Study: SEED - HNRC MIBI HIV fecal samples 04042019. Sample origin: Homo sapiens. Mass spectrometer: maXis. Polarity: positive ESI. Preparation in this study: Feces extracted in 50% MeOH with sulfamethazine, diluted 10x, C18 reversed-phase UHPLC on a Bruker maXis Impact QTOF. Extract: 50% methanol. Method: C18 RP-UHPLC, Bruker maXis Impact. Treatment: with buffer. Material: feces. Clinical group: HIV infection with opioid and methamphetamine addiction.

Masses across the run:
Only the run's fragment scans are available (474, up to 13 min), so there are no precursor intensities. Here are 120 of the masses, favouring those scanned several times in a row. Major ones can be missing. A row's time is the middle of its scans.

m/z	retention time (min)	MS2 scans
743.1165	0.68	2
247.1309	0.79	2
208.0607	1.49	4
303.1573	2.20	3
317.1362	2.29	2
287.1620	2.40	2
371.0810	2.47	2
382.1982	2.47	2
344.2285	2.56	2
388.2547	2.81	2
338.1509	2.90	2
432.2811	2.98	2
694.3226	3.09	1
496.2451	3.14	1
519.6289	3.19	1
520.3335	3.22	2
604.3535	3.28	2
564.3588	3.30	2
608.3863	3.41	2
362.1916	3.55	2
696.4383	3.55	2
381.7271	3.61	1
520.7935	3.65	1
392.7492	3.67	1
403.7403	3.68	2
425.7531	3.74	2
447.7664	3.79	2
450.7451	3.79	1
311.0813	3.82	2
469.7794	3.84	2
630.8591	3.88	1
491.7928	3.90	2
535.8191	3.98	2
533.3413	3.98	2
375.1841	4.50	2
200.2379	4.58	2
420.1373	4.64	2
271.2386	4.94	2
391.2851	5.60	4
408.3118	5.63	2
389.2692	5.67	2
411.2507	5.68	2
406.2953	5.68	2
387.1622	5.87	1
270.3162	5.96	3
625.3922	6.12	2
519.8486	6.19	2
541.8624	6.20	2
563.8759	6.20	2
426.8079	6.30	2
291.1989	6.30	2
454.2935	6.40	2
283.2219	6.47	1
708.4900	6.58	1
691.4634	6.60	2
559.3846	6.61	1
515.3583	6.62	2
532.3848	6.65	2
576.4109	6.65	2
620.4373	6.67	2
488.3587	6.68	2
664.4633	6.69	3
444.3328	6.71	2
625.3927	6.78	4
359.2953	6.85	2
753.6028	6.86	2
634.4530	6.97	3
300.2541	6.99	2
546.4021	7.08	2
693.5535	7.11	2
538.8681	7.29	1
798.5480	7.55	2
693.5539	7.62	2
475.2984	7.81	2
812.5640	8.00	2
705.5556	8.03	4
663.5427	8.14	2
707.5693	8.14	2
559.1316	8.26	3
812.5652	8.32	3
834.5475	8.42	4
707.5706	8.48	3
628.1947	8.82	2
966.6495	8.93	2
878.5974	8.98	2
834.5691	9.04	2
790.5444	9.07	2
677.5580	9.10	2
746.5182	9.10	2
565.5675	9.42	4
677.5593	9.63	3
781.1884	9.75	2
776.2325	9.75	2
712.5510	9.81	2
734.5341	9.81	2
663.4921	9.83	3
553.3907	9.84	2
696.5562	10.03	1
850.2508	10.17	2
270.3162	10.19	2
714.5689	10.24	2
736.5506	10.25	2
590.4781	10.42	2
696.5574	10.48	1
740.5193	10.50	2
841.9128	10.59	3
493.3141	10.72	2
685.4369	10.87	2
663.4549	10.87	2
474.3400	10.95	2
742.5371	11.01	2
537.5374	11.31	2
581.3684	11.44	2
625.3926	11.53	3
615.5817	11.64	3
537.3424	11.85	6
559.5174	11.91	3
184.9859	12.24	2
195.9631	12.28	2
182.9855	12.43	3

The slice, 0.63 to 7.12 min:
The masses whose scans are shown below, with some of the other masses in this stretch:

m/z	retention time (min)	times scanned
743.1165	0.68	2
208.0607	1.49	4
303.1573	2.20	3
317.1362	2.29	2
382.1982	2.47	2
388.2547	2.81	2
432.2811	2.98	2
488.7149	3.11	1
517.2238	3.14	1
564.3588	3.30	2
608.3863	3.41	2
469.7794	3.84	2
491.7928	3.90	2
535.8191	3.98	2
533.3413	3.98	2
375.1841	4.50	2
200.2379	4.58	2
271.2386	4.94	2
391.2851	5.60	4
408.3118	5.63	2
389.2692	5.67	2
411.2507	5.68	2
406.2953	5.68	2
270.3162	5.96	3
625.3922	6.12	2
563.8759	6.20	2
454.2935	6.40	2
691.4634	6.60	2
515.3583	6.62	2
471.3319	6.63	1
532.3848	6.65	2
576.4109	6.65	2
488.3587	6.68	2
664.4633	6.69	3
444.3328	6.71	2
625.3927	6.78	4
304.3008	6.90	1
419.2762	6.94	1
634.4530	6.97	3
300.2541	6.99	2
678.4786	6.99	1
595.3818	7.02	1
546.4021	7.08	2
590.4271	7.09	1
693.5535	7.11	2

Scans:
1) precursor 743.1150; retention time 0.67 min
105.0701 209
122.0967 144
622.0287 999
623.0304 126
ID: By mass alone: 122.0967 C8H12N+, 105.0701 C8H9+.

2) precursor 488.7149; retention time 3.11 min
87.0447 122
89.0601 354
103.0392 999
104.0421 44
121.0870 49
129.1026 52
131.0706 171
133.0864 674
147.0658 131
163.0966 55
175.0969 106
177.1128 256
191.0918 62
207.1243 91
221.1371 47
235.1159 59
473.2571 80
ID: By mass alone: 147.0658 C6H11O4+, 131.0706 C6H11O3+, 129.1026 C6H13N2O+, 103.0392 C4H7O3+, 89.0601 C4H9O2+, 87.0447 C4H7O2+. Commonly read as 89.0601 (polyethylene glycol unit), though other structures fit.

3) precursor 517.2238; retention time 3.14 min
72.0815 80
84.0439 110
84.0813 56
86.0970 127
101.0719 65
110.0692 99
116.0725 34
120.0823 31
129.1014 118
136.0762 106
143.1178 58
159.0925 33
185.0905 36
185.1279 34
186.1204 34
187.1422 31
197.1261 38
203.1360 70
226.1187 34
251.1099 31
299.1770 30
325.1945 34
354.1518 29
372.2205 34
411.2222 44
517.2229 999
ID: By mass alone: 159.0925 C10H11N2+, 136.0762 C8H10NO+, 86.0970 C5H12N+, 84.0813 C5H10N+, 72.0815 C4H10N+. Commonly read as 159.0925 (tryptophan immonium), 136.0762 (tyrosine immonium), 86.0970 (leucine or isoleucine immonium), though other structures fit.

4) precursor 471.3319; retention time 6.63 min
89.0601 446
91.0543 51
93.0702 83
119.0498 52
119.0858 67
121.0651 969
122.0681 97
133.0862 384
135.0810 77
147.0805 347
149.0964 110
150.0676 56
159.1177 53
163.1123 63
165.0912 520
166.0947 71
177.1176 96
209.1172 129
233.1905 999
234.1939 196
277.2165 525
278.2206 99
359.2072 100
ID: Tentatively CC(C)(C)CC(C)(C)c1ccc(OCCOCCOCCOCCOCCOCCO)cc1 (C26H46O7, [M+H]+).
Annotated peaks: 91.0543 = C7H7+; 93.0702 = C7H9+; 119.0498 = C8H7O+; 119.0858 = C9H11+; 121.0651 = C8H9O+; 135.0810 = C9H11O+; 147.0805 = C10H11O+; 149.0964 = C10H13O+; 159.1177 = C12H15+; 163.1123 = C11H15O+; 165.0912 = C10H13O2+; 209.1172 = C12H17O3+; 233.1905 = C16H25O+; 277.2165 = C18H29O2+; 359.2072 = C18H31O7+
Structure candidates for C26H46O7 [M+H]+, most likely first: CC(C)(C)CC(C)(C)c1ccc(OCCOCCOCCOCCOCCOCCO)cc1 64%; not listed 36%

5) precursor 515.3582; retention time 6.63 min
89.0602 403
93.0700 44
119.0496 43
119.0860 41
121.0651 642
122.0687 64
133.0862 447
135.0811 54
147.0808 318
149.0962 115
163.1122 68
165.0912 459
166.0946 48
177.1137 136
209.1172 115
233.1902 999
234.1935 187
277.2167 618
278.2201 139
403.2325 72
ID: Tentatively CC(C)(C)CC(C)(C)c1ccc(OCCOCCOCCOCCOCCOCCOCCO)cc1 (C28H50O8, [M+H]+). Likely class: Benzene and substituted derivatives.
Annotated peaks: 93.0700 = C7H9+; 119.0496 = C8H7O+; 119.0860 = C9H11+; 121.0651 = C8H9O+; 135.0811 = C9H11O+; 147.0808 = C10H11O+; 149.0962 = C10H13O+; 163.1122 = C11H15O+; 165.0912 = C10H13O2+; 209.1172 = C12H17O3+; 233.1902 = C16H25O+; 277.2167 = C18H29O2+; 403.2325 = C20H35O8+
Structure candidates for C28H50O8 [M+H]+, most likely first: CC(C)(C)CC(C)(C)c1ccc(OCCOCCOCCOCCOCCOCCOCCO)cc1 65%; CCCCCCCCc1ccc(OCCOCCOCCOCCOCCOCCOCCO)cc1 3%; not listed 32%

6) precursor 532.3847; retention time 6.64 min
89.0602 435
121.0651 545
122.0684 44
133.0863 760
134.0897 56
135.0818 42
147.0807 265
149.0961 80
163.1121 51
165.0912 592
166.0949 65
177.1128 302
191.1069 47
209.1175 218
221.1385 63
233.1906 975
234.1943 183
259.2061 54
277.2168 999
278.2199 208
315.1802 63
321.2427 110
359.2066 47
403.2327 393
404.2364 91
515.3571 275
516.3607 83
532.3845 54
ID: Comes out with scan 5, and together they fit one molecule, C28H50O8, as [M+H]+ there and [M+NH4]+ here. [M+NH4]+ of C28H50O8, probably CC(C)(C)CC(C)(C)c1ccc(OCCOCCOCCOCCOCCOCCOCCO)cc1.
Annotated peaks: 121.0651 = C8H9O+; 135.0818 = C9H11O+; 147.0807 = C10H11O+; 149.0961 = C10H13O+; 163.1121 = C11H15O+; 165.0912 = C10H13O2+; 191.1069 = C12H15O2+; 209.1175 = C12H17O3+; 233.1906 = C16H25O+ (piece *CCOc1ccc(C(C)(C)CC(C)(C)C)cc1); 259.2061 = C18H27O+; 277.2168 = C18H29O2+ (piece *CCOCCOc1ccc(C(C)(C)CC(C)(C)C)cc1); 315.1802 = C16H27O6+; 359.2066 = C18H31O7+; 403.2327 = C20H35O8+ (piece *c1ccc(OCCOCCOCCOCCOCCOCCOCCO)cc1); 532.3845 = C28H54NO8+ precursor
Structure candidates for C28H50O8 [M+NH4]+, most likely first: CC(C)(C)CC(C)(C)c1ccc(OCCOCCOCCOCCOCCOCCOCCO)cc1 76%; not listed 24%

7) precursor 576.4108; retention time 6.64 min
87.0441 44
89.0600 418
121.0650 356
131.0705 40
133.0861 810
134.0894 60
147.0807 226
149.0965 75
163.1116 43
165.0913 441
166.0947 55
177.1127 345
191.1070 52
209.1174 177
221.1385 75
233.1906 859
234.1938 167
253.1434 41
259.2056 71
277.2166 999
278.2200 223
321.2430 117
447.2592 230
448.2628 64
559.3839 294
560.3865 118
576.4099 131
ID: Tentatively Anapoe-X-114, CC(C)(C)CC(C)(C)c1ccc(OCCOCCOCCOCCOCCOCCOCCOCCO)cc1 (C30H54O9, [M+NH4]+).
Annotated peaks: 87.0441 = C4H7O2+; 89.0600 = C4H9O2+; 121.0650 = C8H9O+; 131.0705 = C6H11O3+; 147.0807 = C10H11O+; 149.0965 = C10H13O+; 163.1116 = C11H15O+; 165.0913 = C10H13O2+; 177.1127 = C8H17O4+; 191.1070 = C12H15O2+; 209.1174 = C12H17O3+; 221.1385 = C10H21O5+; 233.1906 = C16H25O+; 253.1434 = C14H21O4+; 259.2056 = C18H27O+; 277.2166 = C18H29O2+; 447.2592 = C22H39O9+; 559.3839 = C30H55O9+; 576.4099 = C30H58NO9+ precursor
Structure candidates for C30H54O9 [M+NH4]+, most likely first: Anapoe-X-114, CC(C)(C)CC(C)(C)c1ccc(OCCOCCOCCOCCOCCOCCOCCOCCO)cc1 59%; not listed 41%

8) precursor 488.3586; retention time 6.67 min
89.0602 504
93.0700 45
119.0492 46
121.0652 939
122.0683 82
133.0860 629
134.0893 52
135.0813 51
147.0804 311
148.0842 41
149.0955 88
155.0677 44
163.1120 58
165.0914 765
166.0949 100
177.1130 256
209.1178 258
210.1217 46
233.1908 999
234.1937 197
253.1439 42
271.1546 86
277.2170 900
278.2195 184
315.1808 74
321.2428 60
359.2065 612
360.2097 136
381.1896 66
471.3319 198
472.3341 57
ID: Comes out with scan 4, and the two masses fit one molecule, C26H46O7, as [M+H]+ there and [M+NH4]+ here. Tentatively CC(C)(C)CC(C)(C)c1ccc(OCCOCCOCCOCCOCCOCCO)cc1 (C26H46O7, [M+NH4]+).
Annotated peaks: 93.0700 = C7H9+; 119.0492 = C8H7O+; 121.0652 = C8H9O+; 135.0813 = C9H11O+; 147.0804 = C10H11O+; 149.0955 = C10H13O+; 163.1120 = C11H15O+; 165.0914 = C10H13O2+; 209.1178 = C12H17O3+; 233.1908 = C16H25O+; 253.1439 = C14H21O4+; 271.1546 = C14H23O5+; 315.1808 = C16H27O6+; 359.2065 = C18H31O7+; 471.3319 = C26H47O7+
Structure candidates for C26H46O7 [M+NH4]+, most likely first: CC(C)(C)CC(C)(C)c1ccc(OCCOCCOCCOCCOCCOCCO)cc1 51%; not listed 49%

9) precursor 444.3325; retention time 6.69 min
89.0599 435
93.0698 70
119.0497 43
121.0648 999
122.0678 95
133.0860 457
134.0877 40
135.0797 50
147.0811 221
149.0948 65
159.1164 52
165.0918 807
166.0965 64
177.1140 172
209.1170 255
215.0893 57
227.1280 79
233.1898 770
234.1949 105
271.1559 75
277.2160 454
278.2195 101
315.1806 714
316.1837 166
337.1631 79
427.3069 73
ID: Tentatively CC(C)(C)CC(C)(C)c1ccc(OCCOCCOCCOCCOCCO)cc1 (C24H42O6, [M+NH4]+).
Annotated peaks: 93.0698 = C7H9+; 119.0497 = C8H7O+; 121.0648 = C8H9O+; 147.0811 = C10H11O+; 159.1164 = C12H15+; 165.0918 = C10H13O2+; 209.1170 = C12H17O3+; 227.1280 = C12H19O4+; 233.1898 = C16H25O+; 315.1806 = C16H27O6+; 427.3069 = C24H43O6+
Structure candidates for C24H42O6 [M+NH4]+, most likely first: CC(C)(C)CC(C)(C)c1ccc(OCCOCCOCCOCCOCCO)cc1 68%; CCCCCC(C)(C)c1ccc(OCCOCCOCCOCCOCCO)cc1 4%; not listed 28%

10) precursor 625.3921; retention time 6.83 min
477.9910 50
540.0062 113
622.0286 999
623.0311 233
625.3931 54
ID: Tentative composition C32H58NaO10+. Another ion of the same compound would help confirm this. Much of the strong signal is not assigned to this ion.

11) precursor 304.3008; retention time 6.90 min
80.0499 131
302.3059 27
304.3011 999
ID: [M]+ of C21H38N: Cetylpyridinium, CCCCCCCCCCCCCCCC[n+]1ccccc1, or an isomer much like it.
Annotated peaks: 80.0499 = C5H6N+; 304.3011 = C21H38N+ precursor

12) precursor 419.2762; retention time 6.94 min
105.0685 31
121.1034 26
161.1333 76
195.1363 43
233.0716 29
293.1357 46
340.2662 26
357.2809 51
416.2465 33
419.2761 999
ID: Tentative composition C23H40NaO5+. This scan alone may not settle the call.
Annotated peaks: 161.1333 = C12H17+; 195.1363 = C10H20NaO2+; 293.1357 = C14H22NaO5+; 419.2761 = C23H40NaO5+ precursor

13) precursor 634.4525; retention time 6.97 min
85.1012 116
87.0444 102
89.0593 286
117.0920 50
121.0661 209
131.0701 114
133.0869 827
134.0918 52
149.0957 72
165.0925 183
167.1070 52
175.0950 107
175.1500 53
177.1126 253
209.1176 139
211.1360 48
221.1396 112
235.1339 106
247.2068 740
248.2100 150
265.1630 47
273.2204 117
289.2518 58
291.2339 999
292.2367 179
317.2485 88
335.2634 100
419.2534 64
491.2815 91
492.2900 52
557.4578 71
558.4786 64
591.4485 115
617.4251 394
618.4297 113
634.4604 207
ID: Tentatively Nonoxynol-9, CCCCCCCCCc1ccc(OCCOCCOCCOCCOCCOCCOCCOCCOCCO)cc1 (C33H60O10, [M+NH4]+). Likely class: Phenol ethers.
Annotated peaks: 85.1012 = C6H13+; 87.0444 = C4H7O2+; 89.0593 = C4H9O2+; 117.0920 = C6H13O2+; 131.0701 = C6H11O3+; 149.0957 = C10H13O+; 167.1070 = C10H15O2+; 177.1126 = C8H17O4+; 209.1176 = C12H17O3+; 221.1396 = C10H21O5+; 235.1339 = C14H19O3+; 247.2068 = C17H27O+; 317.2485 = C21H33O2+; 591.4485 = C32H63O9+; 634.4604 = C33H64NO10+ precursor
Structure candidates for C33H60O10 [M+NH4]+, most likely first: Nonoxynol-9, CCCCCCCCCc1ccc(OCCOCCOCCOCCOCCOCCOCCOCCOCCO)cc1 53%; CCC(C)CCC(CC)c1ccc(OCCOCCOCCOCCOCCOCCOCCOCCOCCO)cc1 7%; CCC(C)CC(C)(CC)c1ccc(OCCOCCOCCOCCOCCOCCOCCOCCOCCO)cc1 6%; CCCCCCC(C)(C)c1ccc(OCCOCCOCCOCCOCCOCCOCCOCCOCCO)cc1 5%; not listed 29%

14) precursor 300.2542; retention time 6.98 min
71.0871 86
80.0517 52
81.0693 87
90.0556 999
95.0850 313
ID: Tentative composition C17H34NO3+. This spectrum alone may not be enough to confirm it.
Annotated peaks: 81.0693 = C6H9+; 90.0556 = C3H8NO2+; 95.0850 = C7H11+

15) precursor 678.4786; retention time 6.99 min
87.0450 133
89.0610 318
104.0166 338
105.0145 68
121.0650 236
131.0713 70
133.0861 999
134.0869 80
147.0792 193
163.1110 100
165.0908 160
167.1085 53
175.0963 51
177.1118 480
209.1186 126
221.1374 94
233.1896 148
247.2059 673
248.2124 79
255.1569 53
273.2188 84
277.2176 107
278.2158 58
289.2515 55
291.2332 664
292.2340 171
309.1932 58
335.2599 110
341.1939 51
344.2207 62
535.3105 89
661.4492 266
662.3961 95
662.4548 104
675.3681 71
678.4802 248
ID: Tentatively CCCCCCCCCc1ccc(OCCOCCOCCOCCOCCOCCOCCOCCOCCOCCO)cc1 or a related isomer (C35H64O11, [M+NH4]+).
Annotated peaks: 87.0450 = C4H7O2+; 121.0650 = C8H9O+; 131.0713 = C6H11O3+; 165.0908 = C10H13O2+; 175.0963 = C8H15O4+; 177.1118 = C8H17O4+; 209.1186 = C12H17O3+; 247.2059 = C17H27O+; 277.2176 = C18H29O2+; 291.2332 = C19H31O2+; 335.2599 = C21H35O3+; 678.4802 = C35H68NO11+ precursor
Structure candidates for C35H64O11 [M+NH4]+, most likely first: CCCCCCCCCc1ccc(OCCOCCOCCOCCOCCOCCOCCOCCOCCOCCO)cc1 27%; CCCCCCC(C)(C)c1ccc(OCCOCCOCCOCCOCCOCCOCCOCCOCCOCCO)cc1 16%; CC(C)CC(C)CC(C)c1ccc(OCCOCCOCCOCCOCCOCCOCCOCCOCCOCCO)cc1 4%; not listed 53%

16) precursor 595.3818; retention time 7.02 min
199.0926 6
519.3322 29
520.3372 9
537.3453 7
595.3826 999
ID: Tentative composition C31H56NaO9+. Another ion of the same compound would help confirm this.

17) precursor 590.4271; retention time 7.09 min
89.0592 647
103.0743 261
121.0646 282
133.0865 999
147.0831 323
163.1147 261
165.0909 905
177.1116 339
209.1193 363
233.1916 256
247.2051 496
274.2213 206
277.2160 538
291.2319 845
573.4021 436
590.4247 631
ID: Tentatively CCCCCCCCCc1ccc(OCCOCCOCCOCCOCCOCCOCCOCCO)cc1 or a related isomer (C31H56O9, [M+NH4]+). Likely class: Benzene and substituted derivatives.
Annotated peaks: 121.0646 = C8H9O+; 165.0909 = C10H13O2+; 233.1916 = C16H25O+; 277.2160 = C18H29O2+; 291.2319 = C19H31O2+; 573.4021 = C31H57O9+; 590.4247 = C31H60NO9+ precursor
Structure candidates for C31H56O9 [M+NH4]+, most likely first: CCCCCCC(C)(C)c1ccc(OCCOCCOCCOCCOCCOCCOCCOCCO)cc1 19%; CCCCCCCCCc1ccc(OCCOCCOCCOCCOCCOCCOCCOCCO)cc1 19%; not listed 62%

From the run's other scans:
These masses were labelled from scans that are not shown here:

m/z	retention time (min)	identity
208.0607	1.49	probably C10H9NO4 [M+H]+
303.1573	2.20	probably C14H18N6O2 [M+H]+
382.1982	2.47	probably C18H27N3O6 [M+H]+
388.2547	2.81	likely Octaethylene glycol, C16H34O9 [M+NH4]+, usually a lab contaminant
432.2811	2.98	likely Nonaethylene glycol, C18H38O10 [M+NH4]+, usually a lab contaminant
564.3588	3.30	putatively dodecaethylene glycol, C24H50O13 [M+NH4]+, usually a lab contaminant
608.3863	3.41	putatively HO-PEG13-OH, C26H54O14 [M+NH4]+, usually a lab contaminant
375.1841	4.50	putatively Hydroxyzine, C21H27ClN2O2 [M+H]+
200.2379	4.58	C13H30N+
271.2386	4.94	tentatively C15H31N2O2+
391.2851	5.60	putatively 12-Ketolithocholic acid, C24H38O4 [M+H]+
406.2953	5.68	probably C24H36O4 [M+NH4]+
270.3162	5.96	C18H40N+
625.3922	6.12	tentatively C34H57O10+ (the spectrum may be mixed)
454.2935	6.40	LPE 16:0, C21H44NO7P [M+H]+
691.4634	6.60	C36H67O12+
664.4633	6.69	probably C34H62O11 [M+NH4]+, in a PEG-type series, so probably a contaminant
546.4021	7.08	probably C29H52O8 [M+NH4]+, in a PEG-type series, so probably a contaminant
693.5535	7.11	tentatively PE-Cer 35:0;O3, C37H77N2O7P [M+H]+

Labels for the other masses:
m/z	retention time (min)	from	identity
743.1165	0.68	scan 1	unknown
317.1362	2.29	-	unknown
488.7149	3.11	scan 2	unknown
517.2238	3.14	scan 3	unknown
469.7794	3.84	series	probably an ethoxylated polymer, one of a series with steps of C2H4O
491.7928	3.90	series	probably an ethoxylated polymer, one of a series with steps of C2H4O
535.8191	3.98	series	probably an ethoxylated polymer, one of a series with steps of C2H4O
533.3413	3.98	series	probably an ethoxylated polymer, one of a series with steps of C2H4O
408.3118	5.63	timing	probably [M+NH4]+ of the molecule that gives 391.2851 (putatively 12-Ketolithocholic acid)
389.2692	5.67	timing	probably [M+H]+ of the molecule that gives 406.2953 (C24H36O4)
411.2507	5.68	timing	probably [M+Na]+ of the molecule that gives 406.2953 (C24H36O4)
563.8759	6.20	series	probably an ethoxylated polymer, one of a series with steps of C2H4O
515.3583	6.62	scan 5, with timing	probably [M+H]+ of the molecule that gives 532.3848 (C28H50O8), usually a lab contaminant
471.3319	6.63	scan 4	tentatively CC(C)(C)CC(C)(C)c1ccc(OCCOCCOCCOCCOCCOCCO)cc1, C26H46O7 [M+H]+, usually a lab contaminant
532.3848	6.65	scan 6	likely CC(C)(C)CC(C)(C)c1ccc(OCCOCCOCCOCCOCCOCCOCCO)cc1, C28H50O8 [M+NH4]+, usually a lab contaminant
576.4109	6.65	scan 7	tentatively Anapoe-X-114, C30H54O9 [M+NH4]+, usually a lab contaminant
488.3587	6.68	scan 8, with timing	probably [M+NH4]+ of the molecule that gives 471.3319 (C26H46O7), usually a lab contaminant
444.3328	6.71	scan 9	tentatively CC(C)(C)CC(C)(C)c1ccc(OCCOCCOCCOCCOCCO)cc1, C24H42O6 [M+NH4]+, usually a lab contaminant
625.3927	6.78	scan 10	tentatively C32H58NaO10+ (the spectrum may be mixed)
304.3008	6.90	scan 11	Cetylpyridinium or an isomer, C21H38N [M]+, usually a lab contaminant
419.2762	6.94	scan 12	tentatively C23H40NaO5+
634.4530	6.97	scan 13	tentatively Nonoxynol-9, C33H60O10 [M+NH4]+, usually a lab contaminant
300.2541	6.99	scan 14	tentatively C17H34NO3+
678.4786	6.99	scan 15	tentatively CCCCCCCCCc1ccc(OCCOCCOCCOCCOCCOCCOCCOCCOCCOCCO)cc1 or an isomer, C35H64O11 [M+NH4]+, usually a lab contaminant
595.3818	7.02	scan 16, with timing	probably [M+Na]+ of the molecule that gives 590.4271 (tentatively CCCCCCCCCc1ccc(OCCOCCOCCOCCOCCOCCOCCOCCO)cc1 or an isomer), usually a lab contaminant
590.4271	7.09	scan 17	tentatively CCCCCCCCCc1ccc(OCCOCCOCCOCCOCCOCCOCCOCCO)cc1 or an isomer, C31H56O9 [M+NH4]+, usually a lab contaminant

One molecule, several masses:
- At 5.60 min, 2 masses probably come from one molecule, putatively 12-Ketolithocholic acid (C24H38O4): 391.2851 [M+H]+ and 408.3118 [M+NH4]+.
- At 5.68 min, 3 masses probably come from one molecule, C24H36O4: 406.2953 [M+NH4]+, 389.2692 [M+H]+ and 411.2507 [M+Na]+.
- At 6.63 min, 2 masses probably come from one molecule, tentatively CC(C)(C)CC(C)(C)c1ccc(OCCOCCOCCOCCOCCOCCO)cc1 (C26H46O7), usually a lab contaminant: 471.3319 [M+H]+ and 488.3587 [M+NH4]+.
- At 6.65 min, 2 masses probably come from one molecule, likely CC(C)(C)CC(C)(C)c1ccc(OCCOCCOCCOCCOCCOCCOCCO)cc1 (C28H50O8), usually a lab contaminant: 532.3848 [M+NH4]+ and 515.3583 [M+H]+.
- At 7.09 min, 2 masses probably come from one molecule, tentatively CCCCCCCCCc1ccc(OCCOCCOCCOCCOCCOCCOCCOCCO)cc1 or an isomer (C31H56O9), usually a lab contaminant: 590.4271 [M+NH4]+ and 595.3818 [M+Na]+.